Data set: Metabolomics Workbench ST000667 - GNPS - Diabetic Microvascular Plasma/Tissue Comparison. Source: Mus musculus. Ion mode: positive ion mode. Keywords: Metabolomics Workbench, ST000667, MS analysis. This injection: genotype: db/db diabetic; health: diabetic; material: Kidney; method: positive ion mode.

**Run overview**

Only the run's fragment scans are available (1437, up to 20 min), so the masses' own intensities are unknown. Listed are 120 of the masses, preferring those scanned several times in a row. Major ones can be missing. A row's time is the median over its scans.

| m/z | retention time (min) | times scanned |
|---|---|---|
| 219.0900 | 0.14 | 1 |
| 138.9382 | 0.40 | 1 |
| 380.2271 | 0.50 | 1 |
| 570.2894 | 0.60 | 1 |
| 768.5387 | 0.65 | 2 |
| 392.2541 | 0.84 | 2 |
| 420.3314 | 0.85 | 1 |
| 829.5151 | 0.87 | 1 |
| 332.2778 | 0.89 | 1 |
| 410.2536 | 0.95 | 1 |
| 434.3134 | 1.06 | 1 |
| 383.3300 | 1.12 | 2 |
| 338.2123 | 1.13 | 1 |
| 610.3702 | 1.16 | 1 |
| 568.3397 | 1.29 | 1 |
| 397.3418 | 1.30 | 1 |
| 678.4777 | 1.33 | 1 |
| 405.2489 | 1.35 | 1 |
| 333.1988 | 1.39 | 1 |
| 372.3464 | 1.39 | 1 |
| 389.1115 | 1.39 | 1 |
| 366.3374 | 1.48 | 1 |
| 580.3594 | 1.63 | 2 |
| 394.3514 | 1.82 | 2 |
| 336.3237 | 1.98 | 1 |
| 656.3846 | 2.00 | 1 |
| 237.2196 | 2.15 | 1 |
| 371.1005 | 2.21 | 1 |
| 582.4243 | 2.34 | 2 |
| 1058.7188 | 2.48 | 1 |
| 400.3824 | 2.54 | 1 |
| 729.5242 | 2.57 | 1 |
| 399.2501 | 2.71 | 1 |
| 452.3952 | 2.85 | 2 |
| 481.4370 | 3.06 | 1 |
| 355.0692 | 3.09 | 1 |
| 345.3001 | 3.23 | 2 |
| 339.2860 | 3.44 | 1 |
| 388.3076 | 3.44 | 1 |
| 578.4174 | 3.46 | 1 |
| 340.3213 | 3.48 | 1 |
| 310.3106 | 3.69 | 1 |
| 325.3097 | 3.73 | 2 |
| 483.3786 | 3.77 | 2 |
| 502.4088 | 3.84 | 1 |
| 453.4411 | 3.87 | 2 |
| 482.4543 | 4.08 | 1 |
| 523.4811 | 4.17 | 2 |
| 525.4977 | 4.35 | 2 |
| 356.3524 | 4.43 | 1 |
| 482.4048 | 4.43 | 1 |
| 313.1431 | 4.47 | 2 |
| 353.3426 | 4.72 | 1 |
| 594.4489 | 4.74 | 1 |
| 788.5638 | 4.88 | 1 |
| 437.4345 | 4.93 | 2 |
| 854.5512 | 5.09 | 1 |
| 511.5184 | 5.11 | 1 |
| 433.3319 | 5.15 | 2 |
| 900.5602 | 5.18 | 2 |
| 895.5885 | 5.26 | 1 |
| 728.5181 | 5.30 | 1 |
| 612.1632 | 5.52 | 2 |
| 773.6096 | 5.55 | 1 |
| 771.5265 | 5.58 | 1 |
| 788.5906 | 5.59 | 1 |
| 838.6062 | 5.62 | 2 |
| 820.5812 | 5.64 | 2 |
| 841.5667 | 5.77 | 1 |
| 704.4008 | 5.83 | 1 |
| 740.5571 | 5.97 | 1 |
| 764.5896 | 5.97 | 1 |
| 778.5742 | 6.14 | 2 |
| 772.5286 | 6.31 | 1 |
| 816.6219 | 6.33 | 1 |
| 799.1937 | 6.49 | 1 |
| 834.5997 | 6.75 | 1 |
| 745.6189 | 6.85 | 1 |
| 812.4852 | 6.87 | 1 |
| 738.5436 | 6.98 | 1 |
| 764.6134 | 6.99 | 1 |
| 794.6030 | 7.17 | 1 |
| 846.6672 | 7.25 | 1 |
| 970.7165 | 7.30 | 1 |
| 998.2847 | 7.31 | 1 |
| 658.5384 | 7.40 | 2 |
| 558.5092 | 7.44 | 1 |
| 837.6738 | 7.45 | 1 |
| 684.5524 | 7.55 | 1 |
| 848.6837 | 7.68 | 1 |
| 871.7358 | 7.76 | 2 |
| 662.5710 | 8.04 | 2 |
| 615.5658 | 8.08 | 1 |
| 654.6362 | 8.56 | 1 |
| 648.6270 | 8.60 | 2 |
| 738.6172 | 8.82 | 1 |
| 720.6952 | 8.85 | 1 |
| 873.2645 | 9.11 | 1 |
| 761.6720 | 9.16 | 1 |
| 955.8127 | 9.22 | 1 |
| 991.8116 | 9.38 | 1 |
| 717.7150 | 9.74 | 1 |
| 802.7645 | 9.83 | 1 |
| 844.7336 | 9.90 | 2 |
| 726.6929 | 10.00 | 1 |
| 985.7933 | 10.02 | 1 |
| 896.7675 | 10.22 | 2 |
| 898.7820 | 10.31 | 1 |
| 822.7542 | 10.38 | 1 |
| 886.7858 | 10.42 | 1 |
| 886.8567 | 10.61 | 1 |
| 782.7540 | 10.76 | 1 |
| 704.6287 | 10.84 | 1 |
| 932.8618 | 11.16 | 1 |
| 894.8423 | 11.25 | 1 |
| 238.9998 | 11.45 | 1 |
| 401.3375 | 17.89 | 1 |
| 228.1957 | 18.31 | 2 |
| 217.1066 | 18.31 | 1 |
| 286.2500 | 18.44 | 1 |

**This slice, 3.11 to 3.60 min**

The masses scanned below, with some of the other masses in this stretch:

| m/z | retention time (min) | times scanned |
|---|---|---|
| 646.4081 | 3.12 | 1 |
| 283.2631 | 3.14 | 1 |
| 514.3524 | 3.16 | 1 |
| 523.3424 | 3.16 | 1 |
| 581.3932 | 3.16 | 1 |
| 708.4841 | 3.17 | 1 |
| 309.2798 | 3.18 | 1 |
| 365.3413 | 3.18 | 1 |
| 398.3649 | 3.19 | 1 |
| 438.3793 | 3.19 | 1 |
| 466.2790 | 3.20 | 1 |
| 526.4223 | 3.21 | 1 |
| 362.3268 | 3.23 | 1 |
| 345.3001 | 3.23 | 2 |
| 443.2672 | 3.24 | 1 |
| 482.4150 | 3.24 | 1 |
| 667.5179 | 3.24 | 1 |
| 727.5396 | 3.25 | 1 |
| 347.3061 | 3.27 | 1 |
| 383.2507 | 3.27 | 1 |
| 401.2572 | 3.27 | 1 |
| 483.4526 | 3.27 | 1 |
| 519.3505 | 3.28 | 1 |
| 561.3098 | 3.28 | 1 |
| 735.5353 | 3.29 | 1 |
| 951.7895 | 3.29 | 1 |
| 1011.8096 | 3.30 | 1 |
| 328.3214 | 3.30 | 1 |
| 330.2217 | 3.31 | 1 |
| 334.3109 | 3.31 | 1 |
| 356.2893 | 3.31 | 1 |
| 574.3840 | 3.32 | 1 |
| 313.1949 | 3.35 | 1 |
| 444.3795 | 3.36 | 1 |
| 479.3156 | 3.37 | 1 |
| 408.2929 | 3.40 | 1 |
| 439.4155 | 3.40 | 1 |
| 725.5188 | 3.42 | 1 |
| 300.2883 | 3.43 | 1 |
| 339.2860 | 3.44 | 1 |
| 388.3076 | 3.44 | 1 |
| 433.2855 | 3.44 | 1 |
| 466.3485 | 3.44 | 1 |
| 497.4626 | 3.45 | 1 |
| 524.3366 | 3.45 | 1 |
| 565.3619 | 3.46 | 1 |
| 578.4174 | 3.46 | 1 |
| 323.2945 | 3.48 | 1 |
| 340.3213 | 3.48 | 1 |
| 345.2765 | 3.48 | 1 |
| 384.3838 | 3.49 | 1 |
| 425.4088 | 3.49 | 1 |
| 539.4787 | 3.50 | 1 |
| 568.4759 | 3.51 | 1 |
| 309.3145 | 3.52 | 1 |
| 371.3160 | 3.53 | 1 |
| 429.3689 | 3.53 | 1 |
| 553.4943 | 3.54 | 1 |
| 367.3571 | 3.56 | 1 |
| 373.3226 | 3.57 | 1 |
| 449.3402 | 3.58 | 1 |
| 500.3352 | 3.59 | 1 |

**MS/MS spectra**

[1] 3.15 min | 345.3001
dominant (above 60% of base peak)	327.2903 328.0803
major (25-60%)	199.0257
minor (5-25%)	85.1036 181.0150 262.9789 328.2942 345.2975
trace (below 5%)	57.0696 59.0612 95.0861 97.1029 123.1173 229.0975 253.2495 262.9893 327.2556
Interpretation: Ion formula probably C20H41O4+. Much of the strong signal is not assigned to this ion.

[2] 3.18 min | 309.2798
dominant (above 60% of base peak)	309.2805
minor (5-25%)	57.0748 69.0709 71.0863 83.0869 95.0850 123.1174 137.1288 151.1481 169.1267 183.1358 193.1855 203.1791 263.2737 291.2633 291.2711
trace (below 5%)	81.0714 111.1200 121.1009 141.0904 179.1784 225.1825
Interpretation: Ion formula probably C20H37O2+.

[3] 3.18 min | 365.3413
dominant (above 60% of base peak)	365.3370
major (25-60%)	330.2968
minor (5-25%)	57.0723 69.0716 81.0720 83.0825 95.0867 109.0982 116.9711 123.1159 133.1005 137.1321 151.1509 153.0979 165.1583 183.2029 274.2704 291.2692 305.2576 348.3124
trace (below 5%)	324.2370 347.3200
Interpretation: By mass alone: 137.1321 C10H17+, 95.0867 C7H11+.

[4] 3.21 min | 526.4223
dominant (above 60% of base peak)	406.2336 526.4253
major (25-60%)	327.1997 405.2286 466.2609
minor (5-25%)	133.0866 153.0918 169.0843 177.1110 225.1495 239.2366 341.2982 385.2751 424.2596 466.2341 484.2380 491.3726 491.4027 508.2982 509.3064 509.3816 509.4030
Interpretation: By mass alone: 133.0866 C6H13O3+.

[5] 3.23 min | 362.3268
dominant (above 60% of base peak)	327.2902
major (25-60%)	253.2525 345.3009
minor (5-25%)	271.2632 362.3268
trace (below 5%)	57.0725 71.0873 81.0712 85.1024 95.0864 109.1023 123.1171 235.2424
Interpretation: Probably MG 17:0, C20H40O4, as [M+NH4]+. Confidence 0.83.
Peaks:
362.3268 C20H44NO4+ precursor
345.3009 C20H41O4+ (NH3 lost)
327.2902 C20H39O3+ (H2O + NH3 lost)
271.2632 C17H35O2+ (C3H9NO2 lost)
253.2525 C17H33O+
95.0864 C7H11+

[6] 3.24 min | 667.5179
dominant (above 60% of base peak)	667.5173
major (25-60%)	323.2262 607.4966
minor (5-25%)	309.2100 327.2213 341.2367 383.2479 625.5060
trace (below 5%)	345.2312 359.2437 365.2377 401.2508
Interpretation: Losses from the precursor: C2H2O to 625.5060, C2H4O2 to 607.4966. Ranked ion formulas (unconfirmed): C45H67N2O2+, score 0.09.

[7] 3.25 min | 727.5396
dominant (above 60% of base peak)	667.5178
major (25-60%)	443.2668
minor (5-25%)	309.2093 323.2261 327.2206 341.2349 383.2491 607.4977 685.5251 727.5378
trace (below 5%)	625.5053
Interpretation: Losses from the precursor: C2H4O2 to 667.5178. Ranked ion formulas (unconfirmed): C40H76N2O7P+, score 0.08.

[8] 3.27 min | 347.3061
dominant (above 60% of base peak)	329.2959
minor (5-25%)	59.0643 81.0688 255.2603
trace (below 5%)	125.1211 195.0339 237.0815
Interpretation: Losses from the precursor: H2O to 329.2959. Ranked ion formulas (unconfirmed): C22H39N2O+, score 0.87. Top candidate: [M+H]+ of C22H38N2O. Under C22H39N2O+: peaks explained: 329.2959 C22H37N2+, 81.0688 C6H9+.

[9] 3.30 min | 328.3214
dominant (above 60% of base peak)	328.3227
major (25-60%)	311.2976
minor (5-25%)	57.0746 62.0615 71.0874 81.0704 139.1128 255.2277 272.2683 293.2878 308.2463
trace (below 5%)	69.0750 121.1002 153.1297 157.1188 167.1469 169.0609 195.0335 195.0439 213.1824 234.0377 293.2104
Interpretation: Ion formula C20H42NO2+; adduct and structure open.

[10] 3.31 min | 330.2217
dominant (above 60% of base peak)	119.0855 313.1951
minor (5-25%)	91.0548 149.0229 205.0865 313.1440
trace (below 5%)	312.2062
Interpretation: Losses from the precursor: NH3 to 313.1951. Ranked ion formulas (unconfirmed): C24H28N+, score 0.72; C16H32N3O2S+, score 0.27. Top candidate: [M+H]+ of C24H27N. Under C24H28N+: assigned ions: 313.1951 C24H25+, 119.0855 C9H11+, 91.0548 C7H7+.

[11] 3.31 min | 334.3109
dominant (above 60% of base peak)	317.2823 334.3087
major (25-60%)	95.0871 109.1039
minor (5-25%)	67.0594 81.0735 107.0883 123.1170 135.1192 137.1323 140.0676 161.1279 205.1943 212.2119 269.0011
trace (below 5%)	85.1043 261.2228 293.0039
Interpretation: Ion formula C22H40NO+; adduct and structure open. A better scan would help confirm this.

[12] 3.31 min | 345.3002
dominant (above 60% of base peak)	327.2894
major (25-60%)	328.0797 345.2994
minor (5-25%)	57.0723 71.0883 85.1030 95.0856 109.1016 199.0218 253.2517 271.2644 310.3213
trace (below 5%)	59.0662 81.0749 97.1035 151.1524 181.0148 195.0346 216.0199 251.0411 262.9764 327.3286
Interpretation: Appears at about the same time as scan 5, and the two masses fit one molecule, C20H40O4, as [M+NH4]+ there and [M+H]+ here. Tentatively the lipid MG 17:0 (C20H40O4, [M+H]+). A better scan would help confirm this. Confidence 0.55.
Peaks:
345.2994 C20H41O4+ precursor
327.2894 C20H39O3+ (H2O lost)
271.2644 C17H35O2+ (C3H6O2 lost)
253.2517 C17H33O+ (C3H8O3 lost)
109.1016 C8H13+
95.0856 C7H11+

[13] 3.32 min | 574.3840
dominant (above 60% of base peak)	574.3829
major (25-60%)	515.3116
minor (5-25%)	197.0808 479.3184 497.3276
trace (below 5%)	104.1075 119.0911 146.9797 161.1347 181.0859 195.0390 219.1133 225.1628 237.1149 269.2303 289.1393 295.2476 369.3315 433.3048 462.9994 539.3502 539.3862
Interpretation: Tentatively the lipid LPC 20:0 or its isomer PC O-20:0 (C28H58NO7P, [M+Na]+). Confidence 0.60.
Peaks:
574.3829 C28H58NNaO7P+ precursor
515.3116 C25H49NaO7P+ (C3H9N lost)
197.0808 C10H13O4+
195.0390 C4H13NaO5P+
181.0859 C10H13O3+
104.1075 C5H14NO+

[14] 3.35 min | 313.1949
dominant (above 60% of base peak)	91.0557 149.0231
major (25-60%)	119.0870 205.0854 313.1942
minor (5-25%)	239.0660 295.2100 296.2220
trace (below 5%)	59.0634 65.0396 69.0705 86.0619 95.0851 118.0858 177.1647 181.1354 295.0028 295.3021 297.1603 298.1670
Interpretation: Ion formula probably C24H25+. Another ion of the same compound would help confirm this.

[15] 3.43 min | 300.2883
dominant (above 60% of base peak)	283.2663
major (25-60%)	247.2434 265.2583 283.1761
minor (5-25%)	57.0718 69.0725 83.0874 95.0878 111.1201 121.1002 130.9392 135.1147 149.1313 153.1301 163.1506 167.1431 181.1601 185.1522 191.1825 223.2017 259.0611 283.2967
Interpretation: Ion formula C18H38NO2+; adduct and structure open. A better scan would help confirm this. Much of the strong signal is not assigned to this ion.

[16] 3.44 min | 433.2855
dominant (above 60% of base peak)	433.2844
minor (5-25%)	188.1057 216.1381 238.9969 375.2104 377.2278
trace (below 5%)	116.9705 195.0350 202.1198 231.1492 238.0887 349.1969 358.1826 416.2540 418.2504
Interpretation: Ion formula probably C28H37N2O2+. A better scan would help confirm this.

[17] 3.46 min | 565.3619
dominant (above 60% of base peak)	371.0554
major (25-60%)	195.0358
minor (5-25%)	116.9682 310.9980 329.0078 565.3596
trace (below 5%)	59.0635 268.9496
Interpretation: Ion formula probably C29H54N2NaO5S+. Another ion of the same compound would help confirm this. Much of the strong signal is not assigned to this ion.

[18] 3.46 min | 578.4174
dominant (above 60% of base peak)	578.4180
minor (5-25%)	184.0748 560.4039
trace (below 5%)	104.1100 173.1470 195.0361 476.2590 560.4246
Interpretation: Ion C30H61NO7P+, likely [M+H]+ of C30H60NO7P; structure open. A better scan would help confirm this. Confidence 0.90.

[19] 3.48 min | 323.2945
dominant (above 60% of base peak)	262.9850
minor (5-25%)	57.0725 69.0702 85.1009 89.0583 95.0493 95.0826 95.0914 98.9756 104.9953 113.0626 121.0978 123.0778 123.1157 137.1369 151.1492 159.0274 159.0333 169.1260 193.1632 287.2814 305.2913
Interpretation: By mass alone: 151.1492 C11H19+, 85.1009 C6H13+, 69.0702 C5H9+.

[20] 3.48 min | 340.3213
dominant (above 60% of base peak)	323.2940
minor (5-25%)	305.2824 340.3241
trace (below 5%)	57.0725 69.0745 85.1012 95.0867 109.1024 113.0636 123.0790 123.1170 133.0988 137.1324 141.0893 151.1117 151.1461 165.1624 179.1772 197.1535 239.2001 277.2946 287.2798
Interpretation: Ion formula C21H42NO2+; adduct and structure open. Confidence 0.99.
Peaks:
340.3241 C21H42NO2+ precursor
323.2940 C21H39O2+ (NH3 lost)
305.2824 C21H37O+ (H2O + NH3 lost)
239.2001 C15H27O2+ (C6H15N lost)
197.1535 C12H21O2+ (C9H21N lost)
123.1170 C9H15+

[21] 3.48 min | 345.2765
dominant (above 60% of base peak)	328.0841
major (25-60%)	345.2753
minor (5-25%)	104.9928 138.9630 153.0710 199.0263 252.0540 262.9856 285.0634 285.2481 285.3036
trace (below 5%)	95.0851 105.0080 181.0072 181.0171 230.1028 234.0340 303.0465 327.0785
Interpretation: Ion formula probably C21H38NaO2+. Another ion of the same compound would help confirm this. Much of the strong signal is not assigned to this ion.

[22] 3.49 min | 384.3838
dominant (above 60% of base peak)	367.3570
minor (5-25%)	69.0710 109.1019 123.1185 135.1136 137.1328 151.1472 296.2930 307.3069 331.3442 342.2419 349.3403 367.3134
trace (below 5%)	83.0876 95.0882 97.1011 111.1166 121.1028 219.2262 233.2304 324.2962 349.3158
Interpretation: Ion formula C24H50NO2+; adduct and structure open. Confidence 0.98.
Peaks:
367.3570 C24H47O2+ (NH3 lost)
296.2930 C19H38NO+ (C5H12O lost)
151.1472 C11H19+
137.1328 C10H17+
109.1019 C8H13+
97.1011 C7H13+
69.0710 C5H9+

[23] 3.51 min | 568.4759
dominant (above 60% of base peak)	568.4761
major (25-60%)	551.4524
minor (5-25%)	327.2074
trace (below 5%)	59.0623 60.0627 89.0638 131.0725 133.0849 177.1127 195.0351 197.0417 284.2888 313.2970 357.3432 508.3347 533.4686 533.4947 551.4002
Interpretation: Tentatively CCCCCCCCCCCCCCCCOCCOCCOCCOCCOCCOCCOCCO or a related isomer (C30H62O8, [M+NH4]+). A better scan would help confirm this. Confidence 0.58.
Peaks:
568.4761 C30H66NO8+ precursor
551.4524 C30H63O8+ (NH3 lost)

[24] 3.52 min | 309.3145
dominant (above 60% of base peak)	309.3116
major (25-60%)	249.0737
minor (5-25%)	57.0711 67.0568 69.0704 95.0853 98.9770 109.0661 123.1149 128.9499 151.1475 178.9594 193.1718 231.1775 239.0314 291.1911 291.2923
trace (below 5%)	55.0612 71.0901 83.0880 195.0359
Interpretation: By mass alone: 95.0853 C7H11+, 69.0704 C5H9+, 57.0711 C4H9+.

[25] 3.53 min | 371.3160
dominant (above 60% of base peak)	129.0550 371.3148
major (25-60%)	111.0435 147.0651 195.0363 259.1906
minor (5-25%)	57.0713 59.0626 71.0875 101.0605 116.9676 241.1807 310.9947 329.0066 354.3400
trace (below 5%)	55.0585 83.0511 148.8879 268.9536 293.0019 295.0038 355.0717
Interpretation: [M+H]+ of C22H42O4; best candidate, uncertain: Di(2-ethylhexyl) adipate, CCCCC(CC)COC(=O)CCCCC(=O)OCC(CC)CCCC. A better scan would help confirm this. Confidence 0.67.
Chance of each structure for C22H42O4 [M+H]+:
67% Di(2-ethylhexyl) adipate, CCCCC(CC)COC(=O)CCCCC(=O)OCC(CC)CCCC
4% Dioctyl adipate, CCCCCCCCOC(=O)CCCCC(=O)OCCCCCCCC
29% none of these
Peaks:
371.3148 C22H43O4+ precursor
259.1906 C14H27O4+ (C8H16 lost)
241.1807 C14H25O3+ (C8H18O lost)
147.0651 C6H11O4+
129.0550 C6H9O3+
111.0435 C6H7O2+
101.0605 C5H9O2+

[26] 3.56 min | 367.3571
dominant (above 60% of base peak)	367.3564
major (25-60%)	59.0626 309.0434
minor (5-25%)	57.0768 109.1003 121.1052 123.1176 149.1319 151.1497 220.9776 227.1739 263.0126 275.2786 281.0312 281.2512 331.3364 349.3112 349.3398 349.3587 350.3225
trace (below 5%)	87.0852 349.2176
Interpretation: Ion formula probably C24H47O2+.

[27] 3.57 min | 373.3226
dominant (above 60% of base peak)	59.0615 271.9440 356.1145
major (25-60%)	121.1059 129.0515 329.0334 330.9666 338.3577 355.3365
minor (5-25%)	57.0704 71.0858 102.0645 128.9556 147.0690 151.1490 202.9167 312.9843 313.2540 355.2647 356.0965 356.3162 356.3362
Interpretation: By mass alone: 151.1490 C11H19+, 71.0858 C5H11+, 59.0615 C2H7N2+, 57.0704 C4H9+.

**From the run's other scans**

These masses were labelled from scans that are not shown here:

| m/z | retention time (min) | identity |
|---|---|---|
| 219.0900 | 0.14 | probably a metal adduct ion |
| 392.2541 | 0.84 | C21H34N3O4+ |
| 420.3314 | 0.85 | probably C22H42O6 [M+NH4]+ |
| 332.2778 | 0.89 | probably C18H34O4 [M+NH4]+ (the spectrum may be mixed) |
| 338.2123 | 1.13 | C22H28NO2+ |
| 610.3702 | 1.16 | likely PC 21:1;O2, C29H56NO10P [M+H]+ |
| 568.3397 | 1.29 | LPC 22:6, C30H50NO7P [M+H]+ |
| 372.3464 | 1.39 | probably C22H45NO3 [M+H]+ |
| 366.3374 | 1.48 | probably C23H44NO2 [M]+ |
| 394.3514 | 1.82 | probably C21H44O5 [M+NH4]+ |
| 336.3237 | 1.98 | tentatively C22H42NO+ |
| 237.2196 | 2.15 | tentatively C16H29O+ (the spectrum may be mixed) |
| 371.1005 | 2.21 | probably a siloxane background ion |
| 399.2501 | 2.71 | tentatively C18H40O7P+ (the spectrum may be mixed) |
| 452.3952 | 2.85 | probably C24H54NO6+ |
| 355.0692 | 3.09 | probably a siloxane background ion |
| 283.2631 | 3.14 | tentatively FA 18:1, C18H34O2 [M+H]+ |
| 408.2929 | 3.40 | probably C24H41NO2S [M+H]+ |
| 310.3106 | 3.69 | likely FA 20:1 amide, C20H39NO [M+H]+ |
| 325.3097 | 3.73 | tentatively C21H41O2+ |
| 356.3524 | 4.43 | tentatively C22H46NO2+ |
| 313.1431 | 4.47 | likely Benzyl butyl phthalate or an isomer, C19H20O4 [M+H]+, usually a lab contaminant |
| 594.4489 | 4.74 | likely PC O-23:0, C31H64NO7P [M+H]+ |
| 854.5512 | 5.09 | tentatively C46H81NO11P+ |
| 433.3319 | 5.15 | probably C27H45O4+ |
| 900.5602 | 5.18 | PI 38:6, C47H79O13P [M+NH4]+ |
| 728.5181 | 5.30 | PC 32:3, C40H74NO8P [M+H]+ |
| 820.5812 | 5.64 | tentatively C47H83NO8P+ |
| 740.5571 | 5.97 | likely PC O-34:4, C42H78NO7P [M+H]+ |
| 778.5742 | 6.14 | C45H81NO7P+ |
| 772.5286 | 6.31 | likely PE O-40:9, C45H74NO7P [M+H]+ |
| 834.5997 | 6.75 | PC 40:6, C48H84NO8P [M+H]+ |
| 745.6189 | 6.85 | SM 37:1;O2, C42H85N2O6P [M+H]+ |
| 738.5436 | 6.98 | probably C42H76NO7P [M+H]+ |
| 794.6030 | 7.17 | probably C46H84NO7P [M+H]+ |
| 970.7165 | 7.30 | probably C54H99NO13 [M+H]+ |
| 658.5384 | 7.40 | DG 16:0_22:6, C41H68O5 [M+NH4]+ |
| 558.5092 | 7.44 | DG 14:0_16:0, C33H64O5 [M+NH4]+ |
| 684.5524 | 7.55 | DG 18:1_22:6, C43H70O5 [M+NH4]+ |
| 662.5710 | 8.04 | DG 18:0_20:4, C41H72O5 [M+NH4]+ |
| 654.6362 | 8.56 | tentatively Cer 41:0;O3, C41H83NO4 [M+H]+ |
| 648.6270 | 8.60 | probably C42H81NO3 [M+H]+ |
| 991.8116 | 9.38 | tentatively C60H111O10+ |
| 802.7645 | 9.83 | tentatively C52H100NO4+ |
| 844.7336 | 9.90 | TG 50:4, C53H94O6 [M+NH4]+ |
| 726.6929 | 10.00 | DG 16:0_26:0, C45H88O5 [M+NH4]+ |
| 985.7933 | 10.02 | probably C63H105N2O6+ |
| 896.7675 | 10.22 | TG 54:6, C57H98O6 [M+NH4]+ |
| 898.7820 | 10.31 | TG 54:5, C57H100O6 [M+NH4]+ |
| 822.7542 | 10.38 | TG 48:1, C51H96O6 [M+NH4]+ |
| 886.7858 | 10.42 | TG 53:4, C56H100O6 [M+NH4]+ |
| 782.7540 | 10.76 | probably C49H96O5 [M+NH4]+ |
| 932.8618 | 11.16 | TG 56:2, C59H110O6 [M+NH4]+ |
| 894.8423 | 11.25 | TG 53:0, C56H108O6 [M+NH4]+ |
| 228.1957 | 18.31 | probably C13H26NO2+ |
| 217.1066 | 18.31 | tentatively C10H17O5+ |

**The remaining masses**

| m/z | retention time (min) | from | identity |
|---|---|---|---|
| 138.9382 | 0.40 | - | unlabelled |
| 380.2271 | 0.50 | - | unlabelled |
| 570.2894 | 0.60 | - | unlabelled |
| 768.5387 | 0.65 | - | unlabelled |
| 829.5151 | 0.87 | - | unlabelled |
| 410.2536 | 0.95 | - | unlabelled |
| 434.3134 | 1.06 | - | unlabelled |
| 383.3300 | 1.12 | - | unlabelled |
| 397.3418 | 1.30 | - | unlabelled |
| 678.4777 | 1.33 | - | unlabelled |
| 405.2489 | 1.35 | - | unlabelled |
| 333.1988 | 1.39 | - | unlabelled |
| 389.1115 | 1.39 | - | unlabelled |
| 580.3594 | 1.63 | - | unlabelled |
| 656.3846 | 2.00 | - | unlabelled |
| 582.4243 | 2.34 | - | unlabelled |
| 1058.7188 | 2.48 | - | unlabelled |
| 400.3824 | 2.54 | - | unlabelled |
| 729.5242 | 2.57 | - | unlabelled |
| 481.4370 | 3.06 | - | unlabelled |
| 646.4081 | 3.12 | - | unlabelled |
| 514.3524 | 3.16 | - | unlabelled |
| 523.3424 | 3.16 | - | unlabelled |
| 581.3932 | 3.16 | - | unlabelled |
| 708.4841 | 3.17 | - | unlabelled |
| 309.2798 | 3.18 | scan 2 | tentatively C20H37O2+ |
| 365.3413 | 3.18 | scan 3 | unlabelled |
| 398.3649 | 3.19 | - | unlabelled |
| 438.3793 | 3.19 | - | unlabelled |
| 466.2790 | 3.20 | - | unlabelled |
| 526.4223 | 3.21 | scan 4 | unlabelled |
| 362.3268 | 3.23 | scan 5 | likely MG 17:0, C20H40O4 [M+NH4]+ |
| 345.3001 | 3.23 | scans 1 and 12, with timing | probably [M+H]+ of the molecule that gives 362.3268 (likely MG 17:0) |
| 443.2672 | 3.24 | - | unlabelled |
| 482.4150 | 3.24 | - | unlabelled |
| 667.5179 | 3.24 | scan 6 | unlabelled |
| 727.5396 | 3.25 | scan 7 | unlabelled |
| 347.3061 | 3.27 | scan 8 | unlabelled |
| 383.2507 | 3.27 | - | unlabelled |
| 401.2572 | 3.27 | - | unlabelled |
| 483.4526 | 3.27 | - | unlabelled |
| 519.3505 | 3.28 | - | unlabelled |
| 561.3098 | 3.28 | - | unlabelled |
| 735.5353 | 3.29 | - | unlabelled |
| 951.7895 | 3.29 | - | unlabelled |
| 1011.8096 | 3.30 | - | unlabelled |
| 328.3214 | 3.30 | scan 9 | probably C20H42NO2+ |
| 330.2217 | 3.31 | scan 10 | unlabelled |
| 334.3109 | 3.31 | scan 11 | probably C22H40NO+ |
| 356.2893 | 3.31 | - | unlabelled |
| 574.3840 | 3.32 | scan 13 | tentatively LPC 20:0 or its isomer PC O-20:0, C28H58NO7P [M+Na]+ |
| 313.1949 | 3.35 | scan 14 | tentatively C24H25+ |
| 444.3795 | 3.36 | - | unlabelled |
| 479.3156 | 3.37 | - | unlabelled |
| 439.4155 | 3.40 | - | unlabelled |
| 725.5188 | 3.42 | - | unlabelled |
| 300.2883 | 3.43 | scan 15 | probably C18H38NO2+ (the spectrum may be mixed) |
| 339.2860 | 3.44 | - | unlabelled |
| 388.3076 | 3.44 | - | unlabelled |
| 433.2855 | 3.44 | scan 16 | tentatively C28H37N2O2+ |
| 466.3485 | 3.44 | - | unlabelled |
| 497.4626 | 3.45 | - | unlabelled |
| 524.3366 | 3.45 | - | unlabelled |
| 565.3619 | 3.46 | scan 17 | tentatively C29H54N2NaO5S+ (the spectrum may be mixed) |
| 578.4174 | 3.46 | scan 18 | probably C30H60NO7P [M+H]+ |
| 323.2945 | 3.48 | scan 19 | unlabelled |
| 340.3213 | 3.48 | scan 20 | C21H42NO2+ |
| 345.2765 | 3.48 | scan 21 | tentatively C21H38NaO2+ (the spectrum may be mixed) |
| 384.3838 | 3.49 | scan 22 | C24H50NO2+ |
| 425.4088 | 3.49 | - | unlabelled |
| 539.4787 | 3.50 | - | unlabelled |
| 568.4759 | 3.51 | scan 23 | tentatively CCCCCCCCCCCCCCCCOCCOCCOCCOCCOCCOCCOCCO or an isomer, C30H62O8 [M+NH4]+, usually a lab contaminant |
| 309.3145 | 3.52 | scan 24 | unlabelled |
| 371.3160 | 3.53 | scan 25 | tentatively Di(2-ethylhexyl) adipate, C22H42O4 [M+H]+, usually a lab contaminant |
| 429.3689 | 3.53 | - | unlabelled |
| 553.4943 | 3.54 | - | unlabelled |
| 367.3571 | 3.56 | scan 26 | tentatively C24H47O2+ |
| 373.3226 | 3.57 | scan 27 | unlabelled |
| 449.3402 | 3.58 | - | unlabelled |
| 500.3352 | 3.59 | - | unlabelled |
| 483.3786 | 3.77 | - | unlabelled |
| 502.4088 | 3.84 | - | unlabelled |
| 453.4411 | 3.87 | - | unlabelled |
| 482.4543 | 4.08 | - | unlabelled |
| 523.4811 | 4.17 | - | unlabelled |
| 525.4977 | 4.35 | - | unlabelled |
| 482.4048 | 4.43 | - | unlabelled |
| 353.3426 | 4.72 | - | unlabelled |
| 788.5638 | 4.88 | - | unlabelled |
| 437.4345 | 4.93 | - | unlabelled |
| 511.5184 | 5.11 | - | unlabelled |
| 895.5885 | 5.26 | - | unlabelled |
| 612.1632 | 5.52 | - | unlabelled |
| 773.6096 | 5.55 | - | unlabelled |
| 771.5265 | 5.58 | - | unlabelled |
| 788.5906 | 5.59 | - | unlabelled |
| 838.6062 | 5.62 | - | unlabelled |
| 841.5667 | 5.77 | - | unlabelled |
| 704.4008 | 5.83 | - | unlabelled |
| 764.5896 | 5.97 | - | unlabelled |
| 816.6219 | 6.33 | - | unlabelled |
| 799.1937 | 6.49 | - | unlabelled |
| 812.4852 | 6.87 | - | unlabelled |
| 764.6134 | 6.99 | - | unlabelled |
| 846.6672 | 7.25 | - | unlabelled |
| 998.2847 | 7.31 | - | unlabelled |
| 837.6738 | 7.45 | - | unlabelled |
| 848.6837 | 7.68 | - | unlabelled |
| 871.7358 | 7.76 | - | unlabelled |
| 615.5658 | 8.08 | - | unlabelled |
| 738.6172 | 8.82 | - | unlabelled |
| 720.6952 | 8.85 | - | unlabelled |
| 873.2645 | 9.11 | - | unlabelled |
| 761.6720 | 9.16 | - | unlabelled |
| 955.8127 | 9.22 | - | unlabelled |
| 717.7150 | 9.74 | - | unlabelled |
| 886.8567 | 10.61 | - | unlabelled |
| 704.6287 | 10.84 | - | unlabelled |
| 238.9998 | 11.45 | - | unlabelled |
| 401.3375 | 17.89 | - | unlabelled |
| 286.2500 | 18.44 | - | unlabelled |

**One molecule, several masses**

- At 3.23 min, 2 masses probably come from one molecule, likely MG 17:0 (C20H40O4): 362.3268 [M+NH4]+ and 345.3001 [M+H]+.